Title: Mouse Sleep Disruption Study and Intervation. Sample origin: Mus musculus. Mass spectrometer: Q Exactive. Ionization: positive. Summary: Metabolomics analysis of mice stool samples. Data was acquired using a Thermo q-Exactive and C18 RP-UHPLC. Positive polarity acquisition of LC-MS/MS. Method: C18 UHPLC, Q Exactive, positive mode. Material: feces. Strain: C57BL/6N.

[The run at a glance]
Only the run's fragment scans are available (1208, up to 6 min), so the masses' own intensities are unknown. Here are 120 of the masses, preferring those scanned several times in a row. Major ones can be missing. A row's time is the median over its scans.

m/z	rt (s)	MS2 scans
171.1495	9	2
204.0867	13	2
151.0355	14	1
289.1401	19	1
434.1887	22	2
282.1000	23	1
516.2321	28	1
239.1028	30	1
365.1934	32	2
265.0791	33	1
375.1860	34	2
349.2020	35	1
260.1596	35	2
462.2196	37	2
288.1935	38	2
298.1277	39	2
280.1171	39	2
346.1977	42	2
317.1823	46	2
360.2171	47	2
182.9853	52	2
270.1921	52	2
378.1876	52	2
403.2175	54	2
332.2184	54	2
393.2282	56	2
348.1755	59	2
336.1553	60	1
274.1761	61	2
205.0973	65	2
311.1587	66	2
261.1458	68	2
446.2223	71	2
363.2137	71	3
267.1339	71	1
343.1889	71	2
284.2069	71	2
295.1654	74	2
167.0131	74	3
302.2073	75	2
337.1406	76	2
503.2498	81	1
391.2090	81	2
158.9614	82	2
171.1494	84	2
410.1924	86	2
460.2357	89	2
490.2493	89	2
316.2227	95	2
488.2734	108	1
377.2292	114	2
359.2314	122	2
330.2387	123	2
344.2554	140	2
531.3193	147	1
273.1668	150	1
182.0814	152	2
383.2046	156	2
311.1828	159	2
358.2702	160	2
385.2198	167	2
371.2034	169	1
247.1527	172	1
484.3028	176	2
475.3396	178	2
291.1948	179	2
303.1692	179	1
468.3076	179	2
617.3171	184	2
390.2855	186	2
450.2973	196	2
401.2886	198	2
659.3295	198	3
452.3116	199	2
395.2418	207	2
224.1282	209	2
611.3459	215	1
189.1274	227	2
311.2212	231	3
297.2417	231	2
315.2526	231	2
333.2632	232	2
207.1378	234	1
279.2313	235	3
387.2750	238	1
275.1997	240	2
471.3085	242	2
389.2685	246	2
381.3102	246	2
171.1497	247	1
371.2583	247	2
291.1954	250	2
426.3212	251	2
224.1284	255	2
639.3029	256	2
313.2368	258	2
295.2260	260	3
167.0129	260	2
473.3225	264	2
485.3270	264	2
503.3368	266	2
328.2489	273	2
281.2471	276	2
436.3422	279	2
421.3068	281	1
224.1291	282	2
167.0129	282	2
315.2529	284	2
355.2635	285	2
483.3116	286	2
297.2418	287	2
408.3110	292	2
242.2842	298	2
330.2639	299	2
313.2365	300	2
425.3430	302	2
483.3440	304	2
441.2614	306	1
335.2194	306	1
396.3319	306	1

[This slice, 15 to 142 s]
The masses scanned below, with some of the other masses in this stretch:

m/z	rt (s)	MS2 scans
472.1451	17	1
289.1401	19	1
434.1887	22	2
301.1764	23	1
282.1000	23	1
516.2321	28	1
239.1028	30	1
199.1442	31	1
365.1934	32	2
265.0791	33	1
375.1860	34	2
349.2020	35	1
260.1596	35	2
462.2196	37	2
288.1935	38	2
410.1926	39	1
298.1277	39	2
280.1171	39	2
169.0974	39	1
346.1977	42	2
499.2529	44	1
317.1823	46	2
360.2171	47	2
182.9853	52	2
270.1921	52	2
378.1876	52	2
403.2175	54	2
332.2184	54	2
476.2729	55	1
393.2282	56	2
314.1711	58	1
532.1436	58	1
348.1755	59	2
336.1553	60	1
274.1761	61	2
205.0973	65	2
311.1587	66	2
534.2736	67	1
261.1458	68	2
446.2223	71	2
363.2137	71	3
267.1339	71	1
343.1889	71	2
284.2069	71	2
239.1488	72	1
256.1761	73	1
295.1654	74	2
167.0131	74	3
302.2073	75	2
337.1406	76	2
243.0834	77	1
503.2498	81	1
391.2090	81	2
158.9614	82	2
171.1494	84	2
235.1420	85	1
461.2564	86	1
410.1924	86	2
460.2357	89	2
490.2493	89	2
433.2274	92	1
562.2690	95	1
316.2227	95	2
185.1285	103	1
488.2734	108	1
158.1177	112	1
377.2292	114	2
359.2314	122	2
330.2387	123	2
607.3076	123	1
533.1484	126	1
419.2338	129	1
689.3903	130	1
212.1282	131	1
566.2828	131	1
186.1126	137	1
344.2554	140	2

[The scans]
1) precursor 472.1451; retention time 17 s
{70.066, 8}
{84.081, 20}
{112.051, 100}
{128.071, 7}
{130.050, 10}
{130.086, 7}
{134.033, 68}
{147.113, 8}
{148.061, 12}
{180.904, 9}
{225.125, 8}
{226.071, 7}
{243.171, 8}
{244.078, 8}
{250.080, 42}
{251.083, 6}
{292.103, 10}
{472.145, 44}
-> Likely formula C17H31N5O4S2 ([M+K]+, ion C17H31KN5O4S2+). This ion alone may not settle the call.
Annotated peaks: 70.066 C4H8N+; 84.081 C5H10N+; 112.051 C4H6N3O+; 128.071 C6H10NO2+; 130.050 C5H8NO3+; 130.086 C6H12NO2+; 147.113 C6H15N2O2+; 148.061 C5H10NO4+; 225.125 C11H22KO2+; 226.071 C6H13KN5O2+; 243.171 C12H23N2O3+; 250.080 C7H16N5OS2+; 472.145 precursor

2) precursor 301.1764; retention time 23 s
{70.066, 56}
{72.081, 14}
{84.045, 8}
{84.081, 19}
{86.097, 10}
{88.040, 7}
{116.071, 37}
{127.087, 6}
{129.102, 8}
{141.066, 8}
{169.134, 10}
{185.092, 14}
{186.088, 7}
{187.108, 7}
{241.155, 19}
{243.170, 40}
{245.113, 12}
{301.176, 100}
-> Best ion formula, uncertain: C14H25N2O5+.
Annotated peaks: 70.066 C4H8N+; 72.081 C4H10N+; 84.045 C4H6NO+; 84.081 C5H10N+; 86.097 C5H12N+; 88.040 C3H6NO2+; 116.071 C5H10NO2+ (C9H15NO3 lost); 127.087 C6H11N2O+ (C8H14O4 lost); 129.102 C6H13N2O+ (C8H12O4 lost); 141.066 C6H9N2O2+ (C8H16O3 lost); 169.134 C9H17N2O+ (C5H8O4 lost); 185.092 C8H13N2O3+ (C6H12O2 lost); 187.108 C8H15N2O3+ (C6H10O2 lost); 241.155 C12H21N2O3+ (C2H4O2 lost); 243.170 C12H23N2O3+ (C2H2O2 lost); 245.113 C10H17N2O5+ (C4H8 lost); 301.176 precursor

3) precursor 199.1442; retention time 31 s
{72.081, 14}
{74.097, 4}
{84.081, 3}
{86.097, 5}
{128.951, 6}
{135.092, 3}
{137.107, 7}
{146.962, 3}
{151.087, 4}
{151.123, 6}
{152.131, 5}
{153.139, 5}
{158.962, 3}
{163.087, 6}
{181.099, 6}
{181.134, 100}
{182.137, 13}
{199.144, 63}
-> Composition C10H19N2O2+; not identified further.
Annotated peaks: 72.081 C4H10N+ (C6H9NO2 lost); 74.097 C4H12N+ (C6H7NO2 lost); 86.097 C5H12N+ (C5H7NO2 lost); 137.107 C8H13N2+ (C2H6O2 lost); 151.123 C9H15N2+ (CH4O2 lost); 153.139 C9H17N2+ (CH2O2 lost); 181.134 C10H17N2O+ (H2O lost); 199.144 precursor

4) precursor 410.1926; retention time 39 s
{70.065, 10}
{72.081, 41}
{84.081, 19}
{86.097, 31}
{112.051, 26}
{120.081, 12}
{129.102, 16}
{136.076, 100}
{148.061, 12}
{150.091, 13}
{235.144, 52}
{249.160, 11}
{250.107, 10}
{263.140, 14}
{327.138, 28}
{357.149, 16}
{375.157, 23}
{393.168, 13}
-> Likely formula C19H27N3O7 ([M+H]+, ion C19H28N3O7+). Class: Polypeptides.
Possible structures for C19H27N3O7 [M+H]+ (probability): Val-Tyr-Glu, CC(C)C(N)C(=O)NC(Cc1ccc(O)cc1)C(=O)NC(CCC(=O)O)C(=O)O, p=14%; Tyr-Val-Glu, CC(C)C(NC(=O)C(N)Cc1ccc(O)cc1)C(=O)NC(CCC(=O)O)C(=O)O, p=3%; none of these, p=83%
Annotated peaks: 70.065 C4H8N+; 72.081 C4H10N+; 84.081 C5H10N+; 86.097 C5H12N+; 112.051 C4H6N3O+; 120.081 C8H10N+; 129.102 C6H13N2O+; 136.076 C8H10NO+; 148.061 C5H10NO4+; 150.091 C9H12NO+; 235.144 C13H19N2O2+ (C6H9NO5 lost); 249.160 C14H21N2O2+ (C5H7NO5 lost); 250.107 C13H16NO4+ (C6H12N2O3 lost); 263.140 C14H19N2O3+ (C5H9NO4 lost); 375.157 C19H23N2O6+ (H2O + NH3 lost); 393.168 C19H25N2O7+ (NH3 lost)

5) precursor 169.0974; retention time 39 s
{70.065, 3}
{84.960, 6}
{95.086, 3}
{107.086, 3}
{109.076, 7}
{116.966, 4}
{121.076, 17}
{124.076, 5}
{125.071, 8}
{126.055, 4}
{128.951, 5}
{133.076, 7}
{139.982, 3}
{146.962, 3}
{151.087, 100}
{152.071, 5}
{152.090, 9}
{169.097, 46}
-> Likely formula C8H12N2O2 ([M+H]+, ion C8H13N2O2+).
Possible structures for C8H12N2O2 [M+H]+ (probability): 2-[5-(2-hydroxyethyl)pyrazin-2-yl]ethanol, OCCc1cnc(CCO)cn1, p=5%; Cc1cncc(CC(O)CO)n1 (in silico), p=4%; Cc1cnc(CC(O)CO)cn1 (in silico), p=4%; none of these, p=87%
Annotated peaks: 109.076 C6H9N2+ (C2H4O2 lost); 121.076 C7H9N2+ (CH4O2 lost); 124.076 C7H10NO+ (CH3NO lost); 125.071 C6H9N2O+ (C2H4O lost); 133.076 C8H9N2+ (2 H2O lost); 151.087 C8H11N2O+ (H2O lost); 152.071 C8H10NO2+ (NH3 lost); 169.097 precursor

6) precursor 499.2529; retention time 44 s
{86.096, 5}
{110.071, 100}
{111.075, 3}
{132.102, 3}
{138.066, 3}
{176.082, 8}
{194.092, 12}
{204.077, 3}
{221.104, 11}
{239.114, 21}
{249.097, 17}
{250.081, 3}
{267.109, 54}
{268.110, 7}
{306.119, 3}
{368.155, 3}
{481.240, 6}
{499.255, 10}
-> Likely formula C21H34N6O8 ([M+H]+, ion C21H35N6O8+). Class: Polypeptides.
Possible structures for C21H34N6O8 [M+H]+ (probability): CC(C)CC(NC(=O)C(NC(=O)C(CCC(=O)O)NC(=O)C(N)Cc1cnc[nH]1)C(C)O)C(=O)O (in silico), p=7%; CCC(C)C(NC(=O)C(NC(=O)C(CCC(=O)O)NC(=O)C(N)Cc1cnc[nH]1)C(C)O)C(=O)O (in silico), p=7%; none of these, p=86%
Annotated peaks: 86.096 C5H12N+; 110.071 C5H8N3+; 176.082 C9H10N3O+; 194.092 C9H12N3O2+; 221.104 C10H13N4O2+; 239.114 C10H15N4O3+; 481.240 C21H33N6O7+ (H2O lost); 499.255 precursor

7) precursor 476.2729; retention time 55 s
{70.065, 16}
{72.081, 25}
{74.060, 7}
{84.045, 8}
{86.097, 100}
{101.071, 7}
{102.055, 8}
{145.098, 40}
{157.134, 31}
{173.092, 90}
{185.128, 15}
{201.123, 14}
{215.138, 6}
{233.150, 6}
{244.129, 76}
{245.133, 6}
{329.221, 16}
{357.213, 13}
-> Likely formula C20H37N5O8 ([M+H]+, ion C20H38N5O8+).
Annotated peaks: 70.065 C4H8N+; 72.081 C4H10N+; 74.060 C3H8NO+; 84.045 C4H6NO+; 86.097 C5H12N+; 101.071 C4H9N2O+; 102.055 C4H8NO2+; 145.098 C6H13N2O2+; 157.134 C8H17N2O+; 173.092 C7H13N2O3+; 185.128 C9H17N2O2+; 201.123 C9H17N2O3+; 215.138 C10H19N2O3+; 233.150 C10H21N2O4+; 244.129 C10H18N3O4+; 357.213 C16H29N4O5+ (C4H9NO3 lost)

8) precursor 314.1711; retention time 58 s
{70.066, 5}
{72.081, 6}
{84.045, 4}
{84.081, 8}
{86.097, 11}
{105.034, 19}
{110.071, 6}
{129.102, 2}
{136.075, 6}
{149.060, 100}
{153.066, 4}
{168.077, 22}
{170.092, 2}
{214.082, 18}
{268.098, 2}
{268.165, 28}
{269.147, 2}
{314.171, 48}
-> Composition C14H24N3O5+; not identified further. This ion alone may not settle the call.
Annotated peaks: 70.066 C4H8N+; 72.081 C4H10N+; 84.081 C5H10N+; 86.097 C5H12N+; 105.034 C7H5O+; 110.071 C5H8N3+; 136.075 C8H10NO+ (C6H14N2O4 lost); 149.060 C9H9O2+ (C5H15N3O3 lost); 168.077 C7H10N3O2+ (C7H14O3 lost); 214.082 C8H12N3O4+ (C6H12O lost); 268.165 C13H22N3O3+ (CH2O2 lost); 314.171 precursor

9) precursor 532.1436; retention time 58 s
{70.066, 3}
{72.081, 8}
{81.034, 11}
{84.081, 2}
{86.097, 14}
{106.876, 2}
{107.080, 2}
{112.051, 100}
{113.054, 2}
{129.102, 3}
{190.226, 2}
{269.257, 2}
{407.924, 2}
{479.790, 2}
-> By mass alone: 112.051 C4H6N3O+, 86.097 C5H12N+, 81.034 C5H5O+, 72.081 C4H10N+.

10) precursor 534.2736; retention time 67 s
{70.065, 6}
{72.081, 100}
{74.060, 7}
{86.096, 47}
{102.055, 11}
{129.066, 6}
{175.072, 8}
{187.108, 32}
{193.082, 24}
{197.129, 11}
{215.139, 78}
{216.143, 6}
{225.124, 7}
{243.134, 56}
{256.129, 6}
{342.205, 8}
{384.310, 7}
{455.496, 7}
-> By mass alone: 129.066 C5H9N2O2+, 102.055 C4H8NO2+, 86.096 C5H12N+, 74.060 C3H8NO+, 72.081 C4H10N+, 70.065 C4H8N+. Possible markers: 86.096 (leucine or isoleucine immonium).

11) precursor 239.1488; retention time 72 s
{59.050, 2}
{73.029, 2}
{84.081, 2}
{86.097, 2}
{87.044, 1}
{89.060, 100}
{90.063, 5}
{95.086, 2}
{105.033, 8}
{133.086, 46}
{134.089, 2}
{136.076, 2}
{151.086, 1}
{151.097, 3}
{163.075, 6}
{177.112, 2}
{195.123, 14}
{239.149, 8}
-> Tentatively pentaethylene glycol, OCCOCCOCCOCCOCCO (C10H22O6, [M+H]+). Class: Organooxygen compounds.
Possible structures for C10H22O6 [M+H]+ (probability): pentaethylene glycol, OCCOCCOCCOCCOCCO, p=57%; none of these, p=43%
Annotated peaks: 89.060 C4H9O2+ (C6H14O4 lost); 105.033 C7H5O+; 133.086 C6H13O3+ (C4H10O3 lost); 195.123 C8H19O5+ (C2H4O lost); 239.149 precursor

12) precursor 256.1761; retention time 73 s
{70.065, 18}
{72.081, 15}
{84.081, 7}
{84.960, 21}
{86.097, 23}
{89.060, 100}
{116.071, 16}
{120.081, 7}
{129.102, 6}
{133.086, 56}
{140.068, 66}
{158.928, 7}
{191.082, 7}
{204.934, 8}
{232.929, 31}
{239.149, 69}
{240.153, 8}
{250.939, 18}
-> Elutes with scan 11, and the two masses fit one molecule, C10H22O6, as [M+H]+ there and [M+NH4]+ here. So this ion is probably C10H26NO6+.
Annotated peaks: 89.060 C4H9O2+; 133.086 C6H13O3+; 239.149 C10H23O6+ (NH3 lost)

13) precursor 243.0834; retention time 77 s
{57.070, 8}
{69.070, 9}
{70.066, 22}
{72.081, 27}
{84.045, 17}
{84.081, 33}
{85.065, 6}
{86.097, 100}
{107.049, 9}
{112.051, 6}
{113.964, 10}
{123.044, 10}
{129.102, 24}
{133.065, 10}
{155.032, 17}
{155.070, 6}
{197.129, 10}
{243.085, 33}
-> By mass alone: 107.049 C7H7O+, 85.065 C5H9O+, 69.070 C5H9+, 57.070 C4H9+.

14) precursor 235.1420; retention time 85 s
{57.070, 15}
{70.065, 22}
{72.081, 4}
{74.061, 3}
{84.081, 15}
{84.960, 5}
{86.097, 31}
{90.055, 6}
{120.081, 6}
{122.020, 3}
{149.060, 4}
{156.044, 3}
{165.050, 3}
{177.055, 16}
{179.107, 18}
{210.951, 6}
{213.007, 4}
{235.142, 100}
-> Best ion formula, uncertain: C11H20N2NaO2+. This ion alone may not settle the call.
Annotated peaks: 57.070 C4H9+ (C7H11N2NaO2 lost); 70.065 C4H8N+ (C7H12NNaO2 lost); 72.081 C4H10N+ (C7H10NNaO2 lost); 74.061 C3H8NO+ (C8H12NNaO lost); 84.081 C5H10N+ (C6H10NNaO2 lost); 86.097 C5H12N+ (C6H8NNaO2 lost); 90.055 C3H8NO2+ (C8H12NNa lost); 120.081 C8H10N+; 179.107 C11H15O2+; 235.142 precursor

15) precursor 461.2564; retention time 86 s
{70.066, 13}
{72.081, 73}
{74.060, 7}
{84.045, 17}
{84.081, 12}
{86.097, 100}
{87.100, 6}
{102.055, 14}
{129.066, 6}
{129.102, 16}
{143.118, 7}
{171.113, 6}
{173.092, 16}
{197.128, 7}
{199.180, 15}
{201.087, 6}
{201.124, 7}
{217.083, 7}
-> By mass alone: 173.092 C7H13N2O3+, 143.118 C7H15N2O+, 129.102 C6H13N2O+, 129.066 C5H9N2O2+, 102.055 C4H8NO2+, 86.097 C5H12N+, 84.081 C5H10N+, 84.045 C4H6NO+, 74.060 C3H8NO+, 72.081 C4H10N+, 70.066 C4H8N+. Possible markers: 86.097 (leucine or isoleucine immonium), 84.045 (glutamate or glutamine fragment).

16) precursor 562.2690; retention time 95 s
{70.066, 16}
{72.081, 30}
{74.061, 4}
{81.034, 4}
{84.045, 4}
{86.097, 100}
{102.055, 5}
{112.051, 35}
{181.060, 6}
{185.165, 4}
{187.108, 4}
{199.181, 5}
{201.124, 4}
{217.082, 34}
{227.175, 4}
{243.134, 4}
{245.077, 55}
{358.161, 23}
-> Likely formula C23H39N5O11 ([M+H]+, ion C23H40N5O11+).
Annotated peaks: 70.066 C4H8N+; 72.081 C4H10N+; 74.061 C3H8NO+; 84.045 C4H6NO+; 86.097 C5H12N+; 102.055 C4H8NO2+; 112.051 C4H6N3O+; 181.060 C8H9N2O3+; 185.165 C10H21N2O+; 199.181 C11H23N2O+; 201.124 C9H17N2O3+; 217.082 C8H13N2O5+; 227.175 C12H23N2O2+; 245.077 C9H13N2O6+; 358.161 C15H24N3O7+

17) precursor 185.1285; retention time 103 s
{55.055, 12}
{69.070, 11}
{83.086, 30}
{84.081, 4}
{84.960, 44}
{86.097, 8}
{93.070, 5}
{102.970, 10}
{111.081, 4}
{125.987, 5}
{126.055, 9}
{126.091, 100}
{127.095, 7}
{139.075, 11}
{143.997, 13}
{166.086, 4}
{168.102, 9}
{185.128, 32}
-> Composition C9H17N2O2+; not identified further. This ion alone may not settle the call.
Annotated peaks: 55.055 C4H7+ (C5H10N2O2 lost); 69.070 C5H9+ (C4H8N2O2 lost); 83.086 C6H11+ (C3H6N2O2 lost); 84.081 C5H10N+ (C4H7NO2 lost); 86.097 C5H12N+ (C4H5NO2 lost); 93.070 C7H9+ (C2H8N2O2 lost); 111.081 C7H11O+ (C2H6N2O lost); 126.055 C6H8NO2+ (C3H9N lost); 126.091 C7H12NO+ (C2H5NO lost); 139.075 C8H11O2+ (CH6N2 lost); 168.102 C9H14NO2+ (NH3 lost); 185.128 precursor

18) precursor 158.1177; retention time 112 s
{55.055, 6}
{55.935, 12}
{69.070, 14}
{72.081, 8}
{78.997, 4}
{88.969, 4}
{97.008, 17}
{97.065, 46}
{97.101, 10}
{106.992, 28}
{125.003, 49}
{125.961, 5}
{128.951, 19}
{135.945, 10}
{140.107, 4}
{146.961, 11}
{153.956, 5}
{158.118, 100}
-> Likely formula C8H15NO2 ([M+H]+, ion C8H16NO2+).

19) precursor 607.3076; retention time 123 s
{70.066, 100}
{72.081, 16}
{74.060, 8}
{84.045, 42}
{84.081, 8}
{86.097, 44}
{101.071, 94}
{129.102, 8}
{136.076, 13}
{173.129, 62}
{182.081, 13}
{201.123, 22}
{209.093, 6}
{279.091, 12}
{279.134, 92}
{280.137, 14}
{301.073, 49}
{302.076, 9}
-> Likely formula C28H42N6O9 ([M+H]+, ion C28H43N6O9+).
Annotated peaks: 70.066 C4H8N+; 72.081 C4H10N+; 74.060 C3H8NO+; 84.045 C4H6NO+; 84.081 C5H10N+; 86.097 C5H12N+; 101.071 C4H9N2O+; 129.102 C6H13N2O+; 136.076 C8H10NO+; 173.129 C8H17N2O2+; 182.081 C9H12NO3+; 201.123 C9H17N2O3+; 209.093 C10H13N2O3+; 279.134 C14H19N2O4+

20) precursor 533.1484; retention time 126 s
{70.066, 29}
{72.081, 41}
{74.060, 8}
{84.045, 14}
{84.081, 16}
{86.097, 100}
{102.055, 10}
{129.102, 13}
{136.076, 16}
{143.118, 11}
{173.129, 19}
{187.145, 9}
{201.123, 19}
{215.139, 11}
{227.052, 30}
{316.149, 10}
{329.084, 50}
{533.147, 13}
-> By mass alone: 143.118 C7H15N2O+, 136.076 C8H10NO+, 129.102 C6H13N2O+, 102.055 C4H8NO2+, 86.097 C5H12N+, 84.081 C5H10N+, 84.045 C4H6NO+, 74.060 C3H8NO+, 72.081 C4H10N+, 70.066 C4H8N+. Possible markers: 136.076 (tyrosine immonium), 86.097 (leucine or isoleucine immonium), 84.081 (lysine or pipecolate immonium).

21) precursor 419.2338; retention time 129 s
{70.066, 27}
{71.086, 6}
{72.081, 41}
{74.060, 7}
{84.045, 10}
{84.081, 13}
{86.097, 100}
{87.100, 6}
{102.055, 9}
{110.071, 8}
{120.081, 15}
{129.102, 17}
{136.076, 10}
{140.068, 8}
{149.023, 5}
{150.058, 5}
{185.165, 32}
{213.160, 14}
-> Likely formula C18H34N4O5S ([M+H]+, ion C18H35N4O5S+).
Possible structures for C18H34N4O5S [M+H]+ (probability): CCC(C)C(N)C(=O)NC(C(=O)NCC(=O)NC(CCSC)C(=O)O)C(C)C (in silico), p=11%; none of these, p=89%
Annotated peaks: 70.066 C4H8N+; 71.086 C5H11+; 72.081 C4H10N+; 74.060 C3H8NO+; 84.045 C4H6NO+; 84.081 C5H10N+; 86.097 C5H12N+; 102.055 C4H8NO2+; 110.071 C5H8N3+; 120.081 C8H10N+; 129.102 C6H13N2O+; 136.076 C8H10NO+; 149.023 C8H5O3+; 150.058 C5H12NO2S+; 185.165 C10H21N2O+; 213.160 C11H21N2O2+

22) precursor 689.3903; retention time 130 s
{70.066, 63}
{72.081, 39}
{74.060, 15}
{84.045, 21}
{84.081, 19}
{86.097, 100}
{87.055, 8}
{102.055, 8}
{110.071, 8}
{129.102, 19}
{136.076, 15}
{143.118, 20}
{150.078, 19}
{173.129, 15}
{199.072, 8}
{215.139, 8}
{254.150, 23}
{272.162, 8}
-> By mass alone: 143.118 C7H15N2O+, 136.076 C8H10NO+, 110.071 C5H8N3+, 102.055 C4H8NO2+, 87.055 C3H7N2O+, 86.097 C5H12N+, 84.081 C5H10N+, 84.045 C4H6NO+, 74.060 C3H8NO+, 72.081 C4H10N+, 70.066 C4H8N+. Possible markers: 86.097 (leucine or isoleucine immonium), 84.081 (lysine or pipecolate immonium), 84.045 (glutamate or glutamine fragment).

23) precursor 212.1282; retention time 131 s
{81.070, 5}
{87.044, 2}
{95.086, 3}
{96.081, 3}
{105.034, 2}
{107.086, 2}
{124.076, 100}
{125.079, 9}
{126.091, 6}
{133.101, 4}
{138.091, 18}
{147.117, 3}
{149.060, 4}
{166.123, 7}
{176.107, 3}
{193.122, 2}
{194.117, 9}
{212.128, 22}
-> Composition C11H18NO3+; not identified further.
Annotated peaks: 81.070 C6H9+ (C5H9NO3 lost); 124.076 C7H10NO+ (C4H8O2 lost); 126.091 C7H12NO+ (C4H6O2 lost); 138.091 C8H12NO+ (C3H6O2 lost); 149.060 C9H9O2+; 166.123 C10H16NO+ (CH2O2 lost); 194.117 C11H16NO2+ (H2O lost); 212.128 precursor

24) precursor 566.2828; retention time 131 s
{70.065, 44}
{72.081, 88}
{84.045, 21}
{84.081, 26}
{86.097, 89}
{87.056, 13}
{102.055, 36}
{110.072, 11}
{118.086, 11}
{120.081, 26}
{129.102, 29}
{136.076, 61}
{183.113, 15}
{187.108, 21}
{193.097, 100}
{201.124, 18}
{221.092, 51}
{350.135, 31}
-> Likely formula C26H39N5O9 ([M+H]+, ion C26H40N5O9+).
Possible structures for C26H39N5O9 [M+H]+ (probability): CC(C)C(NC(=O)C(NC(=O)C(CCC(=O)O)NC(=O)C(Cc1ccc(O)cc1)NC(=O)CN)C(C)C)C(=O)O (in silico), p=13%; none of these, p=87%
Annotated peaks: 70.065 C4H8N+; 72.081 C4H10N+; 84.045 C4H6NO+; 84.081 C5H10N+; 86.097 C5H12N+; 87.056 C3H7N2O+; 102.055 C4H8NO2+; 110.072 C5H8N3+; 118.086 C5H12NO2+; 120.081 C8H10N+; 129.102 C6H13N2O+; 136.076 C8H10NO+; 183.113 C9H15N2O2+; 187.108 C8H15N2O3+; 193.097 C10H13N2O2+; 201.124 C9H17N2O3+; 221.092 C11H13N2O3+; 350.135 C16H20N3O6+

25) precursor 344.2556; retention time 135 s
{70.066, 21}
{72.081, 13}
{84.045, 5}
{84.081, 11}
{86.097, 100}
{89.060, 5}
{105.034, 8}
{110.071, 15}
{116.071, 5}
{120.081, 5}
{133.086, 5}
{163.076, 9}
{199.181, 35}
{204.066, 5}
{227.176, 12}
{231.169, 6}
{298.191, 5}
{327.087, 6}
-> Likely formula C17H33N3O4 ([M+H]+, ion C17H34N3O4+).
Annotated peaks: 70.066 C4H8N+; 72.081 C4H10N+; 84.045 C4H6NO+; 84.081 C5H10N+; 86.097 C5H12N+; 105.034 C7H5O+; 110.071 C5H8N3+; 116.071 C5H10NO2+; 120.081 C8H10N+; 163.076 C10H11O2+; 199.181 C11H23N2O+ (C6H11NO3 lost); 227.176 C12H23N2O2+ (C5H11NO2 lost); 231.169 C11H23N2O3+ (C6H11NO lost)

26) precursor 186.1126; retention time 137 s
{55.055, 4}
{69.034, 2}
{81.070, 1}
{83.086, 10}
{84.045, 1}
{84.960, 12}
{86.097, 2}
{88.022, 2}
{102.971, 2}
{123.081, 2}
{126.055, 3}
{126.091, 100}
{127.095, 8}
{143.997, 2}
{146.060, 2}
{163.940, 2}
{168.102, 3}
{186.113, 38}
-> Composition C9H16NO3+; not identified further.
Annotated peaks: 83.086 C6H11+ (C3H5NO3 lost); 126.091 C7H12NO+ (C2H4O2 lost); 186.113 precursor

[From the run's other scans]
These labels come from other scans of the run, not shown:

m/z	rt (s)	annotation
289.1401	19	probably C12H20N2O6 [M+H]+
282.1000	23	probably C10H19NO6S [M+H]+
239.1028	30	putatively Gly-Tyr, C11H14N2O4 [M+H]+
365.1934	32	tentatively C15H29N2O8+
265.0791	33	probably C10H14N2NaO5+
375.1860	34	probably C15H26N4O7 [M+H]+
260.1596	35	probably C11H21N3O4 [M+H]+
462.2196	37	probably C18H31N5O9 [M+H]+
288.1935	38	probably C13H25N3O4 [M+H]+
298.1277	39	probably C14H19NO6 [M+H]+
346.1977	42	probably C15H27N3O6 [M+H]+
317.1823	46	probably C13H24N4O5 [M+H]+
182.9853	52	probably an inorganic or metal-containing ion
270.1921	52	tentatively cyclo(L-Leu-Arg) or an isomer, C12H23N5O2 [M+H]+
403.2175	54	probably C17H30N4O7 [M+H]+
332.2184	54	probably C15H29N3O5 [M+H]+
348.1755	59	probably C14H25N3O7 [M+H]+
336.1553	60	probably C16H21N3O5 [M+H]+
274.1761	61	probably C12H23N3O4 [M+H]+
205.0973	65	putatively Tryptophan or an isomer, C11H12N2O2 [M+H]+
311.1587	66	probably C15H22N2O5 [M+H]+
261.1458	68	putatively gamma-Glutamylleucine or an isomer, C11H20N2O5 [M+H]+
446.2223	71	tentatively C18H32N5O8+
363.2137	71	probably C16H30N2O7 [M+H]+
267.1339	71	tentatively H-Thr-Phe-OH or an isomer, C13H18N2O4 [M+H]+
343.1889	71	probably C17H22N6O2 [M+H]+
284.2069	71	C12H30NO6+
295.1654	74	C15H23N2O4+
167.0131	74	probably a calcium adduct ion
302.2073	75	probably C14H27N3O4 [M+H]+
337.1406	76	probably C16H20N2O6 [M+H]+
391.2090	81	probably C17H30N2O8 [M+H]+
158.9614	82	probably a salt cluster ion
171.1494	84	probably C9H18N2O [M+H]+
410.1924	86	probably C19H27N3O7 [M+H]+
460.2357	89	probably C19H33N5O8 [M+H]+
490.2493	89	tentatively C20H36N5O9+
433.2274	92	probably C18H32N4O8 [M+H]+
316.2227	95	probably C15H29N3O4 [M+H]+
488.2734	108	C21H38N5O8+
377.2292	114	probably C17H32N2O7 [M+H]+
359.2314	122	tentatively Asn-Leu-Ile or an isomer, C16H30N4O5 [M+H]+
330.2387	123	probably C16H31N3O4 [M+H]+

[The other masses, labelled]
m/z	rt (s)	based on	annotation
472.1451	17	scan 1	probably C17H31N5O4S2 [M+K]+
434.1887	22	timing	probably [M+H]+ of the molecule that gives 472.1451 (C17H31N5O4S2)
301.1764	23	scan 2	tentatively C14H25N2O5+
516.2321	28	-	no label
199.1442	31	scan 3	C10H19N2O2+
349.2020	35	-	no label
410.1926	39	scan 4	probably C19H27N3O7 [M+H]+
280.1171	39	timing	probably [M+H-H2O]+ of the molecule that gives 298.1277 (C14H19NO6)
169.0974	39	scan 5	probably C8H12N2O2 [M+H]+
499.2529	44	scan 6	probably C21H34N6O8 [M+H]+
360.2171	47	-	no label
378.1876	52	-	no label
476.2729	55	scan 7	probably C20H37N5O8 [M+H]+
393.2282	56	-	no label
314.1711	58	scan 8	probably C14H24N3O5+
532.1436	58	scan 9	no label
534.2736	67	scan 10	no label
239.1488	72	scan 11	tentatively pentaethylene glycol, C10H22O6 [M+H]+, usually a lab contaminant
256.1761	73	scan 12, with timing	probably [M+NH4]+ of the molecule that gives 239.1488 (tentatively pentaethylene glycol), usually a lab contaminant
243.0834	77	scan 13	no label
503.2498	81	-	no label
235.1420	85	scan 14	tentatively C11H20N2NaO2+
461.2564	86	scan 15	no label
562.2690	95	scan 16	probably C23H39N5O11 [M+H]+
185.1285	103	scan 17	probably C9H17N2O2+
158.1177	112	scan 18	probably C8H15NO2 [M+H]+
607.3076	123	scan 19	probably C28H42N6O9 [M+H]+
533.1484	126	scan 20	no label
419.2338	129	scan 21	probably C18H34N4O5S [M+H]+
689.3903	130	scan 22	no label
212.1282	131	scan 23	C11H18NO3+
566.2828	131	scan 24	probably C26H39N5O9 [M+H]+
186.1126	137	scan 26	C9H16NO3+
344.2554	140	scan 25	probably C17H33N3O4 [M+H]+

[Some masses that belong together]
- At 17 s, 2 masses probably come from one molecule, C17H31N5O4S2: 472.1451 [M+K]+ and 434.1887 [M+H]+.
- At 39 s, 2 masses probably come from one molecule, C14H19NO6: 298.1277 [M+H]+ and 280.1171 [M+H-H2O]+.
- At 72 s, 2 masses probably come from one molecule, tentatively pentaethylene glycol (C10H22O6), usually a lab contaminant: 239.1488 [M+H]+ and 256.1761 [M+NH4]+.